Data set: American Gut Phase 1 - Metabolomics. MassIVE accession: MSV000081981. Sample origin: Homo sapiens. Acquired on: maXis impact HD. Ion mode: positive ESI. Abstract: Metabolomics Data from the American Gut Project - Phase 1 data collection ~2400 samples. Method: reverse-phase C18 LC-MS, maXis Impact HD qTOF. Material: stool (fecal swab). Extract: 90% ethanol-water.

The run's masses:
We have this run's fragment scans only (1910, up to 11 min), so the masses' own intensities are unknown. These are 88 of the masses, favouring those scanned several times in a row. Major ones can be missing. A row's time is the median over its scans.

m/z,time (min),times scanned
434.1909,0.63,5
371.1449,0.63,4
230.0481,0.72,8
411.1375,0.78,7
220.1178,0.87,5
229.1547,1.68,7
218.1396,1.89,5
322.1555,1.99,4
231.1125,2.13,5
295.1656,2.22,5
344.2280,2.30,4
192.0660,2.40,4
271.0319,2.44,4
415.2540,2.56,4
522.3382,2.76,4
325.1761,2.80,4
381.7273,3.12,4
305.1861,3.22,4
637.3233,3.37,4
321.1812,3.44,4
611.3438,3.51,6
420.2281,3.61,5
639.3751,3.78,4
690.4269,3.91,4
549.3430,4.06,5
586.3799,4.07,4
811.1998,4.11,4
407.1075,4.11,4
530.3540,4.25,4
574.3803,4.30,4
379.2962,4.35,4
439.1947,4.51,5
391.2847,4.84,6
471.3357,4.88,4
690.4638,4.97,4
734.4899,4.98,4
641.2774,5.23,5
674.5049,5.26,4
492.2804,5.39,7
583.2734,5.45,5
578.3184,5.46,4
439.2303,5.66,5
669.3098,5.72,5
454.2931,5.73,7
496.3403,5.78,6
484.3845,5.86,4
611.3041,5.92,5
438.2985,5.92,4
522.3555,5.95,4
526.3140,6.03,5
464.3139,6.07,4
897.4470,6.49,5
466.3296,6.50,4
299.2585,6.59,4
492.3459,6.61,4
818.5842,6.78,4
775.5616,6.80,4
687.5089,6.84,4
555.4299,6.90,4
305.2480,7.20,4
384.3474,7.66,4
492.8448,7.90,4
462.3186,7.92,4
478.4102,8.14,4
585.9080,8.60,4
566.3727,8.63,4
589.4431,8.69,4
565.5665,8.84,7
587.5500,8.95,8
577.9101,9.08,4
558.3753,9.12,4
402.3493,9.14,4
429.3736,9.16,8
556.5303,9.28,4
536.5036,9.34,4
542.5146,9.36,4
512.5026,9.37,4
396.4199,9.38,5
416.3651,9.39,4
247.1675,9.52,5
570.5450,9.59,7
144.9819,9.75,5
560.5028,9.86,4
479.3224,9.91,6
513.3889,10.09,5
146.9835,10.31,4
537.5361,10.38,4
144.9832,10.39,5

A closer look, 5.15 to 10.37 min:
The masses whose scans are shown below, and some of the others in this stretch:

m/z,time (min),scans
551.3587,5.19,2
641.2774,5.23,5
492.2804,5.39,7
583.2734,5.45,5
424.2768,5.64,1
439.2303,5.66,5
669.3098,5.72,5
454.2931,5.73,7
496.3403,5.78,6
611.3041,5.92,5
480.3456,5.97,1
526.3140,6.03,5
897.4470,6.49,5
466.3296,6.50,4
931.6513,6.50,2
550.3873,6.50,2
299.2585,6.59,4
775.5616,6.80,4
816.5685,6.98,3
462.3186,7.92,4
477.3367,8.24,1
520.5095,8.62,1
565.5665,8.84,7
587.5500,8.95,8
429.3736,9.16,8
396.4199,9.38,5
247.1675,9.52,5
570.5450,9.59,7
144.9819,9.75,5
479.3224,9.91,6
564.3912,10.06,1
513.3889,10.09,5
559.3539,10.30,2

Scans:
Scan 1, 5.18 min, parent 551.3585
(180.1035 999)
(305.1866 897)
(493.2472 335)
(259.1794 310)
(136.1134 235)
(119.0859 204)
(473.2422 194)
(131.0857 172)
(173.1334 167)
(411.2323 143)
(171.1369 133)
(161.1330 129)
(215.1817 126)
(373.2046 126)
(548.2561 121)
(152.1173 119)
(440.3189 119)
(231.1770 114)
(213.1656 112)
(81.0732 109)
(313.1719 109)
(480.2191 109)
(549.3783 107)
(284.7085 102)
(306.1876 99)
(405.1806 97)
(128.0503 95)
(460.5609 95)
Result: Small ions: 173.1334 C13H17+, 161.1330 C12H17+, 131.0857 C10H11+, 128.0503 C9H6N+, 119.0859 C9H11+.

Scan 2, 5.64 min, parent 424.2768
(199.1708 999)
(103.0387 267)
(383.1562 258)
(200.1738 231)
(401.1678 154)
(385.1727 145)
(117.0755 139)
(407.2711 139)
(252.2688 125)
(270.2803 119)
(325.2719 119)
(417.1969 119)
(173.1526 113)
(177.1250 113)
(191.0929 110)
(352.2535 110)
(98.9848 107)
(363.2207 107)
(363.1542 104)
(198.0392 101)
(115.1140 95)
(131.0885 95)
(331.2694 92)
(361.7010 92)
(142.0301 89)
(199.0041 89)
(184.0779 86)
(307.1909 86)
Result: Small ions: 103.0387 C4H7O3+.

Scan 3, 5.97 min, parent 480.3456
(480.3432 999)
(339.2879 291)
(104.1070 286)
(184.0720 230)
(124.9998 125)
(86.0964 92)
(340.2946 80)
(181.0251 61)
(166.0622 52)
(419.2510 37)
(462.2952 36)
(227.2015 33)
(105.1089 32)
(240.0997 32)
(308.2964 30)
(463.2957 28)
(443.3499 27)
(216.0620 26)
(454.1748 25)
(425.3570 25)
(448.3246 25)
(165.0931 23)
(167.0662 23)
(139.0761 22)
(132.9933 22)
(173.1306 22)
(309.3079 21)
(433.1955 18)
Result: Likely formula C24H50NO6P ([M+H]+, ion C24H51NO6P+). Likely class: Glycerophospholipids.
Peak assignments: 86.0964: C5H12N+; 104.1070: C5H14NO+; 124.9998: C2H6O4P+; 139.0761: C8H11O2+; 166.0622: C5H13NO3P+; 227.2015: C14H27O2+; 240.0997: C8H19NO5P+; 308.2964: C20H38NO+; 339.2879: C21H39O3+; 480.3432: C24H51NO6P+ (precursor)

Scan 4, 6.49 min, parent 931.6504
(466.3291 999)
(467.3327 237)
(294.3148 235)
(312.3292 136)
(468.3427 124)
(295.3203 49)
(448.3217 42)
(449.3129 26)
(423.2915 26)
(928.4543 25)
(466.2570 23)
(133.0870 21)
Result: Tentative composition C46H97N2O12P2+.
Peak assignments: 294.3148: C20H40N+; 466.3291: C23H49NO6P+; 468.3427: C23H51NO6P+

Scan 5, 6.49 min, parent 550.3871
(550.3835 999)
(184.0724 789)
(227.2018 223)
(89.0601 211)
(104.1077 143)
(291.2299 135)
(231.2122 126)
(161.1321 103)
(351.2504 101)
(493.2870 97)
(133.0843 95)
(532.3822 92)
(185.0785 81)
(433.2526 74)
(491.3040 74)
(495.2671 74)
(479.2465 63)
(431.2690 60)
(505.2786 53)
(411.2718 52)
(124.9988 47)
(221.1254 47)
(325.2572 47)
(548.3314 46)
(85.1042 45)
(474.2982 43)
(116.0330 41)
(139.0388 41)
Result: Lipid: LPC 20:1 (C28H56NO7P, [M+H]+).
Peak assignments: 104.1077: C5H14NO+; 139.0388: C7H7O3+; 161.1321: C12H17+; 184.0724: C5H15NO4P+; 227.2018: C14H27O2+; 231.2122: C17H27+; 550.3835: C28H57NO7P+ (precursor)

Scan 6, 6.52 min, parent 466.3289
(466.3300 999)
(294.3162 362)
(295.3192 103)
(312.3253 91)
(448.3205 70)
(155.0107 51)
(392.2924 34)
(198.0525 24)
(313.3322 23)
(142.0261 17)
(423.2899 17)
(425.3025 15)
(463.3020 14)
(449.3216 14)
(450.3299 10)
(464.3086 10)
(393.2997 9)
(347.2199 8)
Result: Composition C23H49NO6P+; not identified further. Likely class: Glycerophospholipids.
Peak assignments: 142.0261: C2H9NO4P+; 155.0107: C3H8O5P+; 198.0525: C5H13NO5P+; 294.3162: C20H40N+; 312.3253: C20H42NO+; 392.2924: C20H43NO4P+ (loss of C3H6O2); 423.2899: C21H44O6P+ (loss of C2H5N); 425.3025: C21H46O6P+ (loss of C2H3N); 448.3205: C23H47NO5P+ (loss of H2O); 466.3300: C23H49NO6P+ (precursor)

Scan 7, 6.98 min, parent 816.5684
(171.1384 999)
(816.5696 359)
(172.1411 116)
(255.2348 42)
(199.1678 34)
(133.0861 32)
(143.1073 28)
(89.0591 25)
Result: Likely formula C40H78O15 ([M+NH4]+, ion C40H82NO15+).
Peak assignments: 171.1384: C10H19O2+; 816.5696: C40H82NO15+ (precursor)
Chance of each structure for C40H78O15 [M+NH4]+: 0.43 CCCCCCCC(=O)OCCOCCOCCOCCOCCOCCOCCOCCOCCOCCOCCOCCOC(=O)CCCCCCC; 0.12 CCCCCCCCCC(=O)OCCOCCOCCOCCOCCOCCOCCOCCOCCOCCOCCOCCOC(=O)CCCCC; 0.11 CCCCC(CC)C(=O)OCCOCCOCCOCCOCCOCCOCCOCCOCCOCCOCCOCCOC(=O)C(CC)CCCC; 0.09 CCCCCCCC(=O)OCCOCCOCCOCCOCCOCCOCCOCCOCCOCCOCCOCCOC(=O)C(CC)CCCC; 0.25 something else

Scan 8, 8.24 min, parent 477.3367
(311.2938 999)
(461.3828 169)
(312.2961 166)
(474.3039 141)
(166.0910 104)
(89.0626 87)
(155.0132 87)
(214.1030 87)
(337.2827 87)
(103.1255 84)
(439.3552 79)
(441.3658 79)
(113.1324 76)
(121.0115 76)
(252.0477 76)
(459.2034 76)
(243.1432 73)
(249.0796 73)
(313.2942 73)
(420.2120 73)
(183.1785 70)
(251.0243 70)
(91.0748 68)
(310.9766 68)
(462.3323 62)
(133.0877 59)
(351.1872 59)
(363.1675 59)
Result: Small ions: 113.1324 C8H17+, 91.0748 C4H11O2+.

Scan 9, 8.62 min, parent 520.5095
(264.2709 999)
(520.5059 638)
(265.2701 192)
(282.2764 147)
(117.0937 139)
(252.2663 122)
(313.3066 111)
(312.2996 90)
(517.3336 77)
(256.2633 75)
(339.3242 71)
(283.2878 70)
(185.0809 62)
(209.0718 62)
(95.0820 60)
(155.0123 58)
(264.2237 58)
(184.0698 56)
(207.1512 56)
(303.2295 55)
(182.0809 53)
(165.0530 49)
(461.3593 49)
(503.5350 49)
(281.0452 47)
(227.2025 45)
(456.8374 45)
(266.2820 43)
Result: Level 3: Cer 18:1;O2/16:0 | C34H67NO3 | [M+H-H2O]+.
Peak assignments: 256.2633: C16H34NO+; 339.3242: C22H43O2+; 520.5059: C34H66NO2+ (precursor)

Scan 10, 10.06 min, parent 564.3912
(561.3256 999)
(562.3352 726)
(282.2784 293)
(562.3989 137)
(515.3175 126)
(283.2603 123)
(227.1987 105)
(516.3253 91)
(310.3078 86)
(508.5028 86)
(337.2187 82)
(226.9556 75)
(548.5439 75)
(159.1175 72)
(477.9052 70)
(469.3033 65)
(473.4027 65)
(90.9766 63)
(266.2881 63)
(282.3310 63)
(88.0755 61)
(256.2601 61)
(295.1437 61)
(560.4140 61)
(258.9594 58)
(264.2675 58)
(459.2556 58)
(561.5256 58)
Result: Small ions: 159.1175 C12H15+, 88.0755 C4H10NO+.

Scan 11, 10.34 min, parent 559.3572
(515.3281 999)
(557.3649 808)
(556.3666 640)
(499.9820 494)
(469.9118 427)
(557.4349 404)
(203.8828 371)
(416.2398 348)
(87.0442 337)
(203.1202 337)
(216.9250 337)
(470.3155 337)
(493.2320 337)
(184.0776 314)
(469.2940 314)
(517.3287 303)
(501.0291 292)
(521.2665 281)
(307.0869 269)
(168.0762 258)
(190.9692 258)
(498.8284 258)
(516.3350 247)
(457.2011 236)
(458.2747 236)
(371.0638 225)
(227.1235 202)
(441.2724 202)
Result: Small ions: 168.0762 C7H10N3O2+, 87.0442 C4H7O2+.

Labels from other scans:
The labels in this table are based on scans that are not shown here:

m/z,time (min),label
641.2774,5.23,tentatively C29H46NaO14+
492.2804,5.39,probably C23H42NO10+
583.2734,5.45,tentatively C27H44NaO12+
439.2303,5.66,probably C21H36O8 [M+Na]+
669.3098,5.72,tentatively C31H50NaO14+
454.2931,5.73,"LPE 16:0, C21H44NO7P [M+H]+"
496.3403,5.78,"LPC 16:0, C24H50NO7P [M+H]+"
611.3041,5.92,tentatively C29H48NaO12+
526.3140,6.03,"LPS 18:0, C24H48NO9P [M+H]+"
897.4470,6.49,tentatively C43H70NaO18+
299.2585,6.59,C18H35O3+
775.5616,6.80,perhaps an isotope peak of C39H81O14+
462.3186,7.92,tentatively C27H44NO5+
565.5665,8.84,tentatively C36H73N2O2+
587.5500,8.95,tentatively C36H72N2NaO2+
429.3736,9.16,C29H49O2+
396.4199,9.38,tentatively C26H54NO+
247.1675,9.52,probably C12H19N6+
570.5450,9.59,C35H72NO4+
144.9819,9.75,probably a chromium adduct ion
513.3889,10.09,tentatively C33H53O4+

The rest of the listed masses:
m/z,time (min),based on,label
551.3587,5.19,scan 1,unassigned
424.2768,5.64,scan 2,unassigned
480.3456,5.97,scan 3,probably C24H50NO6P [M+H]+
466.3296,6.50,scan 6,C23H49NO6P+
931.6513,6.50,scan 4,tentatively C46H97N2O12P2+
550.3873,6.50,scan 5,"LPC 20:1, C28H56NO7P [M+H]+"
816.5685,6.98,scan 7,probably C40H78O15 [M+NH4]+
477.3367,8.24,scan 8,unassigned
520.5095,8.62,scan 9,"Cer 18:1;O2/16:0, C34H67NO3 [M+H-H2O]+"
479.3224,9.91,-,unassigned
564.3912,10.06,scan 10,unassigned
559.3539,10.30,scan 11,unassigned